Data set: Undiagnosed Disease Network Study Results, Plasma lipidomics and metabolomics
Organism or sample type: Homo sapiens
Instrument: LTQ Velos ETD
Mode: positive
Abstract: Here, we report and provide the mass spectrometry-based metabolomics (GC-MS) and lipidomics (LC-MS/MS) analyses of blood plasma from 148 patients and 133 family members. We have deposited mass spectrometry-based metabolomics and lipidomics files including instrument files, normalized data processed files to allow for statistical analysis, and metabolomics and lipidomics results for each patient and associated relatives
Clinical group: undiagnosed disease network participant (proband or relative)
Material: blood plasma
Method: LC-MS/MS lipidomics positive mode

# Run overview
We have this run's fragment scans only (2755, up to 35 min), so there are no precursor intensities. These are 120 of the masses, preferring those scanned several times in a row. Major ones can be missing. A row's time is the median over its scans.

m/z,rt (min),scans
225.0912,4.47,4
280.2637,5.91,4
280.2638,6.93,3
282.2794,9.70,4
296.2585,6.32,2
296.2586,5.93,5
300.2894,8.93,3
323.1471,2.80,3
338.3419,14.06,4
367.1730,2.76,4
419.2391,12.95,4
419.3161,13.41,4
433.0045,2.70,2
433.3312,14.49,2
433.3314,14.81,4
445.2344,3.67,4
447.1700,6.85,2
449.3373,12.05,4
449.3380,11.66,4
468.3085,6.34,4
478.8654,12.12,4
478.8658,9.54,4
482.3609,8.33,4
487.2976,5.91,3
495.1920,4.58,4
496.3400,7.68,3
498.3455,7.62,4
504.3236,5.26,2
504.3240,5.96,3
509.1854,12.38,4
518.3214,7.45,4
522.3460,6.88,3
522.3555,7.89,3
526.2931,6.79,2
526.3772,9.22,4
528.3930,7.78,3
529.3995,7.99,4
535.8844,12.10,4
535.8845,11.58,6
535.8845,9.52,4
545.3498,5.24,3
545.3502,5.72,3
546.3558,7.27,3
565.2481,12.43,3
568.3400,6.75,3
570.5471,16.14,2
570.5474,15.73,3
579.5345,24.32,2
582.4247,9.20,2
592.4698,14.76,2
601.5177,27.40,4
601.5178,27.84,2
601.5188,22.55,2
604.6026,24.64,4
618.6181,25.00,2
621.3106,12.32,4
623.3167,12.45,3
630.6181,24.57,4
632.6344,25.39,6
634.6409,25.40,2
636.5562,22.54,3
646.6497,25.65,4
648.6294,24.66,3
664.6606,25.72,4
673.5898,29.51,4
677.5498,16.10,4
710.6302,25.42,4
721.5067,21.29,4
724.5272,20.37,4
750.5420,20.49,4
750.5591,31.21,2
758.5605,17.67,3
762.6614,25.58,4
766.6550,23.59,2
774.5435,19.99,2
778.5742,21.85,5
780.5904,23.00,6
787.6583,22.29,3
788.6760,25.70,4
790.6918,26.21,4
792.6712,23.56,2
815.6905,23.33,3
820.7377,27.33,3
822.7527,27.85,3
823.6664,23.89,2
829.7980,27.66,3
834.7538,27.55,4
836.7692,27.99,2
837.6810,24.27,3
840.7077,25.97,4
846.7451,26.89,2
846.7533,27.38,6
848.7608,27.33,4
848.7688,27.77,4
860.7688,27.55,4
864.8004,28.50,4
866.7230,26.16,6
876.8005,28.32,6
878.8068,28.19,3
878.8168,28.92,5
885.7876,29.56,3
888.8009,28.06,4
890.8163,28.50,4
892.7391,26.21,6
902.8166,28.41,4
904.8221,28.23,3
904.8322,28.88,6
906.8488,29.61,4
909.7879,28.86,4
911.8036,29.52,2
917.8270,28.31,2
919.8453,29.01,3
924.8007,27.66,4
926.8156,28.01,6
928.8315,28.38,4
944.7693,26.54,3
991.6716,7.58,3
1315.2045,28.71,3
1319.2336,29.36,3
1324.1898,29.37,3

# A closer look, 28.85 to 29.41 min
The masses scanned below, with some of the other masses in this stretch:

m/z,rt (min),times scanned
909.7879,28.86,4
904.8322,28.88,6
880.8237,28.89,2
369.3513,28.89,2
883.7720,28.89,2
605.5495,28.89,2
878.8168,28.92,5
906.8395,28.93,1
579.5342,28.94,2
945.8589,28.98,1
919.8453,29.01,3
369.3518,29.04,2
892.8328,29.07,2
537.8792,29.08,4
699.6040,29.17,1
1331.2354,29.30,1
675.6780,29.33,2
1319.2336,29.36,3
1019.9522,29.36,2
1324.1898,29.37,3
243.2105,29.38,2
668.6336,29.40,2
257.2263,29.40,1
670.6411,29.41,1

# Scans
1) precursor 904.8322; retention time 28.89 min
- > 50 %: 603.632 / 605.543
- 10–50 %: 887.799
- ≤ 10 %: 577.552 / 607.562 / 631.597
The ion is C57H110NO6+.

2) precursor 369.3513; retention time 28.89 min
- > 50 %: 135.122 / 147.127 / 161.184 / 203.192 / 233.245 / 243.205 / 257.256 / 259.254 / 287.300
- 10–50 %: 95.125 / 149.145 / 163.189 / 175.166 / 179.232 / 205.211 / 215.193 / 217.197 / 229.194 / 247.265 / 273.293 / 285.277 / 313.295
The ion is C27H45+. This scan alone may not settle the call. Much of the strong signal is not assigned to this ion.

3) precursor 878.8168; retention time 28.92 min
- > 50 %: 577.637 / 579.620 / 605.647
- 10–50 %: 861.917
The ion is C55H108NO6+. This scan alone may not settle the call.

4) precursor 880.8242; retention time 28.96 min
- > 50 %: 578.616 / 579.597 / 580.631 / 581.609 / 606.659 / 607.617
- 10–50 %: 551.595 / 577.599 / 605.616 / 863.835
The ion is C55H108NO6+. What was isolated is the M+2 isotope of that ion.

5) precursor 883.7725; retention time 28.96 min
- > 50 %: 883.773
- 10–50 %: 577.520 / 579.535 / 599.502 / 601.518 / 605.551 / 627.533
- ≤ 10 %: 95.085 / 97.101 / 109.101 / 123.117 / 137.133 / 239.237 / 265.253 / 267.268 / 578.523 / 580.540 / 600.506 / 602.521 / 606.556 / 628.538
Likely formula C55H104O6 ([M+Na]+, ion C55H104NaO6+). Class: Glycerolipids.
Assigned peaks: m/z 883.773 C55H104NaO6+ (precursor); m/z 627.533 C39H72NaO4+; m/z 605.551 C39H73O4+; m/z 599.502 C37H68NaO4+; m/z 579.535 C37H71O4+; m/z 577.520 C37H69O4+; m/z 267.268 C18H35O+; m/z 265.253 C18H33O+; m/z 239.237 C16H31O+; m/z 137.133 C10H17+; m/z 123.117 C9H15+; m/z 109.101 C8H13+; m/z 97.101 C7H13+; m/z 95.085 C7H11+

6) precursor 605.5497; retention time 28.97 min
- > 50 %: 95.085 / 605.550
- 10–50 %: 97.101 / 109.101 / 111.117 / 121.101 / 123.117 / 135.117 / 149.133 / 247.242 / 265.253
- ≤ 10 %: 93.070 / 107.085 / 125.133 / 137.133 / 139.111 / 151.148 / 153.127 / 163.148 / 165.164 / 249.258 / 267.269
The ion is C39H73O4+. Class: Glycerolipids.
Assigned peaks: m/z 605.550 C39H73O4+ (precursor); m/z 267.269 C18H35O+; m/z 265.253 C18H33O+; m/z 249.258 C18H33+; m/z 247.242 C18H31+; m/z 165.164 C12H21+; m/z 163.148 C12H19+; m/z 153.127 C10H17O+; m/z 151.148 C11H19+; m/z 149.133 C11H17+; m/z 139.111 C9H15O+; m/z 137.133 C10H17+; m/z 135.117 C10H15+; m/z 125.133 C9H17+; m/z 123.117 C9H15+; m/z 121.101 C9H13+; m/z 111.117 C8H15+; m/z 109.101 C8H13+; m/z 107.085 C8H11+; m/z 97.101 C7H13+; m/z 95.085 C7H11+; m/z 93.070 C7H9+

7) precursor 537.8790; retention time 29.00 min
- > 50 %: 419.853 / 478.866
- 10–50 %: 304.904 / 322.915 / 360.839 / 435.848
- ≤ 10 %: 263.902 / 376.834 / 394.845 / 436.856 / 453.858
Likely inorganic or metal-containing ion.

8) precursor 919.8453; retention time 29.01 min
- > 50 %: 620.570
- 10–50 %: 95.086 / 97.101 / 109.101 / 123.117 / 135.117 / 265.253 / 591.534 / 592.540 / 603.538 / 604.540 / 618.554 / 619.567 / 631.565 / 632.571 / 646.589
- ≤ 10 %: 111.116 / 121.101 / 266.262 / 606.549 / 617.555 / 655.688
Tentative composition C57H111N2O6+. This ion alone may not settle the call.
Assigned peaks: m/z 655.688 C45H87N2+; m/z 646.589 C42H78O4+•; m/z 631.565 C41H75O4+; m/z 619.567 C40H75O4+; m/z 591.534 C38H71O4+; m/z 265.253 C18H33O+; m/z 135.117 C10H15+; m/z 123.117 C9H15+; m/z 121.101 C9H13+; m/z 111.116 C8H15+; m/z 109.101 C8H13+; m/z 97.101 C7H13+; m/z 95.086 C7H11+

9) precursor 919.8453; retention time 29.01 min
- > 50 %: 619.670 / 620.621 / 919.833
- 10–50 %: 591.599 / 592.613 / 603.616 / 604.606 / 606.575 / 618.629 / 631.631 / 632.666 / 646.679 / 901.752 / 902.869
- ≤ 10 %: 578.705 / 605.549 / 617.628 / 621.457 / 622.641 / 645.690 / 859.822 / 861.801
Tentative composition C57H111N2O6+. This ion alone may not settle the call.

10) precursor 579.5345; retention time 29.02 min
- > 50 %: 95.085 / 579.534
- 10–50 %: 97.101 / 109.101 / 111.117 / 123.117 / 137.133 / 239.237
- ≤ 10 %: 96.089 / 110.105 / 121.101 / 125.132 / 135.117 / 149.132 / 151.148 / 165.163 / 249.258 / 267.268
The ion is C37H71O4+. Class: Glycerolipids.
Assigned peaks: m/z 579.534 C37H71O4+ (precursor); m/z 267.268 C18H35O+; m/z 249.258 C18H33+; m/z 239.237 C16H31O+; m/z 165.163 C12H21+; m/z 151.148 C11H19+; m/z 149.132 C11H17+; m/z 137.133 C10H17+; m/z 135.117 C10H15+; m/z 125.132 C9H17+; m/z 123.117 C9H15+; m/z 121.101 C9H13+; m/z 111.117 C8H15+; m/z 109.101 C8H13+; m/z 97.101 C7H13+; m/z 95.085 C7H11+

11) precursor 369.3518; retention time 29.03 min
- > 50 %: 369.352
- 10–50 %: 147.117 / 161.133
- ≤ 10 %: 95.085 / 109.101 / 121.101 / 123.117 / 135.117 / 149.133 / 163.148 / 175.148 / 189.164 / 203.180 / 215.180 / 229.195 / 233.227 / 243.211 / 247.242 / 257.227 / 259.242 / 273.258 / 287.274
The ion is C27H45+. Class: Steroids and steroid derivatives.
Assigned peaks: m/z 369.352 C27H45+ (precursor); m/z 287.274 C21H35+; m/z 273.258 C20H33+; m/z 259.242 C19H31+; m/z 257.227 C19H29+; m/z 247.242 C18H31+; m/z 243.211 C18H27+; m/z 233.227 C17H29+; m/z 229.195 C17H25+; m/z 215.180 C16H23+; m/z 203.180 C15H23+; m/z 189.164 C14H21+; m/z 175.148 C13H19+; m/z 163.148 C12H19+; m/z 161.133 C12H17+; m/z 149.133 C11H17+; m/z 147.117 C11H15+; m/z 135.117 C10H15+; m/z 123.117 C9H15+; m/z 121.101 C9H13+; m/z 109.101 C8H13+; m/z 95.085 C7H11+

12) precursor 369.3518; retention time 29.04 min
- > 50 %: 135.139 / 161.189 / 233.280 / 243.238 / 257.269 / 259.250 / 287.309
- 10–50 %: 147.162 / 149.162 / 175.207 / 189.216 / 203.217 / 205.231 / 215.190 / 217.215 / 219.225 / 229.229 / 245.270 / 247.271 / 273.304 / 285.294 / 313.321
The ion is C27H45+. This scan alone may not settle the call. Much of the strong signal is not assigned to this ion.

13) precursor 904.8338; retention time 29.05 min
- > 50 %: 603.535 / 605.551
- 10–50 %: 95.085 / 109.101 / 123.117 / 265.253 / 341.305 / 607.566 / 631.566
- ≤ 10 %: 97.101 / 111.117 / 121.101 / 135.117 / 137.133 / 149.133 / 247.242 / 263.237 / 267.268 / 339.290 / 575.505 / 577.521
triacylglycerol; TG 54:2; C57H106O6; [M+NH4]+.
Assigned peaks: m/z 631.566 C41H75O4+; m/z 607.566 C39H75O4+; m/z 605.551 C39H73O4+; m/z 603.535 C39H71O4+; m/z 577.521 C37H69O4+; m/z 575.505 C37H67O4+; m/z 341.305 C21H41O3+; m/z 339.290 C21H39O3+; m/z 267.268 C18H35O+; m/z 265.253 C18H33O+; m/z 263.237 C18H31O+; m/z 247.242 C18H31+; m/z 149.133 C11H17+; m/z 137.133 C10H17+; m/z 135.117 C10H15+; m/z 123.117 C9H15+; m/z 121.101 C9H13+; m/z 111.117 C8H15+; m/z 109.101 C8H13+; m/z 97.101 C7H13+; m/z 95.085 C7H11+

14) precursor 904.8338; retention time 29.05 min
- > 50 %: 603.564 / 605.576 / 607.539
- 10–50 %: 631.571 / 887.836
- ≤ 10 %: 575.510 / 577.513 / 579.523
Tentative composition C57H110NO6+.

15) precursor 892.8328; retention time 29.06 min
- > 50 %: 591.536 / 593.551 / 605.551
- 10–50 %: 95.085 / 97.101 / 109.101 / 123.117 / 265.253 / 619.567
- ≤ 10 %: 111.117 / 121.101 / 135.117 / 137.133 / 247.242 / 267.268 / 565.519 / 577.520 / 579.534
triacylglycerol; TG 53:1; C56H106O6; [M+NH4]+. Sum composition; the individual chains are not resolved.
Assigned peaks: m/z 619.567 C40H75O4+; m/z 605.551 C39H73O4+; m/z 593.551 C38H73O4+; m/z 591.536 C38H71O4+; m/z 579.534 C37H71O4+; m/z 577.520 C37H69O4+; m/z 565.519 C36H69O4+; m/z 267.268 C18H35O+; m/z 265.253 C18H33O+; m/z 247.242 C18H31+; m/z 137.133 C10H17+; m/z 135.117 C10H15+; m/z 123.117 C9H15+; m/z 121.101 C9H13+; m/z 111.117 C8H15+; m/z 109.101 C8H13+; m/z 97.101 C7H13+; m/z 95.085 C7H11+

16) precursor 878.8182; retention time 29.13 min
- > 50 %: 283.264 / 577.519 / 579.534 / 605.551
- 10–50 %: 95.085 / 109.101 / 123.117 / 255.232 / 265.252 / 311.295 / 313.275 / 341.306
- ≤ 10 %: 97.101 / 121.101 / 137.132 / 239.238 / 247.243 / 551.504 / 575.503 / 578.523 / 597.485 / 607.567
Appears at about the same time as scan 5, and the two masses fit one molecule, C55H104O6, as [M+Na]+ there and [M+NH4]+ here. triacylglycerol; TG 52:1; C55H104O6; [M+NH4]+. Only the total of carbons and double bonds is known.
Assigned peaks: m/z 607.567 C39H75O4+; m/z 605.551 C39H73O4+; m/z 579.534 C37H71O4+; m/z 577.519 C37H69O4+; m/z 551.504 C35H67O4+; m/z 341.306 C21H41O3+; m/z 313.275 C19H37O3+; m/z 311.295 C20H39O2+; m/z 283.264 C18H35O2+; m/z 265.252 C18H33O+; m/z 255.232 C16H31O2+; m/z 247.243 C18H31+; m/z 239.238 C16H31O+; m/z 137.132 C10H17+; m/z 123.117 C9H15+; m/z 121.101 C9H13+; m/z 109.101 C8H13+; m/z 97.101 C7H13+; m/z 95.085 C7H11+

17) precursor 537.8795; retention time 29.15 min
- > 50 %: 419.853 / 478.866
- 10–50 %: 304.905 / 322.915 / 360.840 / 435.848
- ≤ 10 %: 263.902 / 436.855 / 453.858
Likely inorganic or metal-containing ion.

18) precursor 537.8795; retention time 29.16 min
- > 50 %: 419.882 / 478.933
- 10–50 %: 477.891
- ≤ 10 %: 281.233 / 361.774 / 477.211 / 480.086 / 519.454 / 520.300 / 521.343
Likely inorganic or metal-containing ion. This scan alone may not settle the call.

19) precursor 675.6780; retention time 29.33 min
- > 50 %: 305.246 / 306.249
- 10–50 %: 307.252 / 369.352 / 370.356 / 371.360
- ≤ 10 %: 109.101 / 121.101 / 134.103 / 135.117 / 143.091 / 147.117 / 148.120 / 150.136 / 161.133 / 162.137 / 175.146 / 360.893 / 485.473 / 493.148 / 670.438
Small ions: 147.117 C11H15+, 135.117 C10H15+, 121.101 C9H13+, 109.101 C8H13+.

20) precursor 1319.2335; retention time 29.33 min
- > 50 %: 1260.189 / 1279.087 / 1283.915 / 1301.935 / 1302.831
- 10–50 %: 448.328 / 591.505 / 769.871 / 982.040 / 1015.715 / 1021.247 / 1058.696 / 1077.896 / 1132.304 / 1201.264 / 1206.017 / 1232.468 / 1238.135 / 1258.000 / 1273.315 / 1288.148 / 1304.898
Tentative composition C90H160NO4+. This ion alone may not settle the call. Much of the strong signal is not assigned to this ion.

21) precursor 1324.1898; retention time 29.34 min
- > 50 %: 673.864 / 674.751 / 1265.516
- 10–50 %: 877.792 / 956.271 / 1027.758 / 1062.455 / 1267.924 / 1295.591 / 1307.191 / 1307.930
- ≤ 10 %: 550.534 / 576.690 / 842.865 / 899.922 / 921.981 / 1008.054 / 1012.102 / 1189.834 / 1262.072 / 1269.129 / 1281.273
Tentative composition C90H156NaO4+. This ion alone may not settle the call. Much of the strong signal is not assigned to this ion.

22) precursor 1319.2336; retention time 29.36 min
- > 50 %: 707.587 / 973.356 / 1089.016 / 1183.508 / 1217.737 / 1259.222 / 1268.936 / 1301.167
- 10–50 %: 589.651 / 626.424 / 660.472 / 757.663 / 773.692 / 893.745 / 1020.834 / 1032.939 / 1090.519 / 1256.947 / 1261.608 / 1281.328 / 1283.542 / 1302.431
Tentative composition C90H160NO4+. This ion alone may not settle the call.

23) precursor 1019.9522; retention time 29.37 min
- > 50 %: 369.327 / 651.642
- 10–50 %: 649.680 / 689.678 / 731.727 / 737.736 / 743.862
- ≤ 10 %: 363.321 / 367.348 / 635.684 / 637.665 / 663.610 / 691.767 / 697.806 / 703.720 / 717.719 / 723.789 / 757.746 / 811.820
Tentative composition C72H123O2+. This scan alone may not settle the call. Much of the strong signal is not assigned to this ion.

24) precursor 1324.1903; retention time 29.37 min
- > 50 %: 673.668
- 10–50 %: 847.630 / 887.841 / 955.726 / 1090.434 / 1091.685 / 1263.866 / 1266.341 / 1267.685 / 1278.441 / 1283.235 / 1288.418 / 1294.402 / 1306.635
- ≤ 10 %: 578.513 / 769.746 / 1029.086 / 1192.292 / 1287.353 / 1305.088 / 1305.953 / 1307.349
Tentative composition C90H156NaO4+. This ion alone may not settle the call.

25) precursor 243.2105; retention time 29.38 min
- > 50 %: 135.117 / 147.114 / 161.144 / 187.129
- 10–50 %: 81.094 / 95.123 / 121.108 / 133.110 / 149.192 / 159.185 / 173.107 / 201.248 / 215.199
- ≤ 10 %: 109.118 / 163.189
The ion is C18H27+. This scan alone may not settle the call. Much of the strong signal is not assigned to this ion.

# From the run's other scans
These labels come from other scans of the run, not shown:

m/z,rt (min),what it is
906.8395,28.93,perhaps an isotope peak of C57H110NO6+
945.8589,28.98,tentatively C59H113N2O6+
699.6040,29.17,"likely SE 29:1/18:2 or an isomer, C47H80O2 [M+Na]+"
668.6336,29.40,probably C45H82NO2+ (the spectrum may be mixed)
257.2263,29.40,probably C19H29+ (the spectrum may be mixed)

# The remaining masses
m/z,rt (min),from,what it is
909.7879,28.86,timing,probably [M+Na]+ of the molecule that gives 904.8322 (TG 54:2)
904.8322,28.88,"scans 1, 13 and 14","TG 54:2, C57H106O6 [M+NH4]+"
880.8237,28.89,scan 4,perhaps an isotope peak of C55H108NO6+
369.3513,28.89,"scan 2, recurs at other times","probably C27H45+ (the spectrum may be mixed) (perhaps background, or a peak's tail)"
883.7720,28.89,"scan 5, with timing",probably [M+Na]+ of the molecule that gives 878.8168 (TG 52:1)
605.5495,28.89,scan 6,C39H73O4+
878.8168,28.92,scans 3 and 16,"TG 52:1, C55H104O6 [M+NH4]+"
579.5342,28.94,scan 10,C37H71O4+
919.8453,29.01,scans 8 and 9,tentatively C57H111N2O6+
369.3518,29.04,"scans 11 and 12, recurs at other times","C27H45+ (perhaps background, or a peak's tail)"
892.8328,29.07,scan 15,"TG 53:1, C56H106O6 [M+NH4]+"
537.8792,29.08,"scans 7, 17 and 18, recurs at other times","probably an inorganic or metal-containing ion (perhaps background, or a peak's tail)"
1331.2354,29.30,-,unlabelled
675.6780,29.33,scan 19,unlabelled
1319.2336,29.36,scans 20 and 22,tentatively C90H160NO4+ (the spectrum may be mixed)
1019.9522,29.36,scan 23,tentatively C72H123O2+ (the spectrum may be mixed)
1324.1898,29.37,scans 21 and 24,tentatively C90H156NaO4+ (the spectrum may be mixed)
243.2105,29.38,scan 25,probably C18H27+ (the spectrum may be mixed)
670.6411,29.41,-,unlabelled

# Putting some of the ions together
- At 28.88 min, 2 masses probably come from one molecule, TG 54:2 (C57H106O6): 904.8322 [M+NH4]+ and 909.7879 [M+Na]+.
- At 28.92 min, 2 masses probably come from one molecule, TG 52:1 (C55H104O6): 878.8168 [M+NH4]+ and 883.7720 [M+Na]+.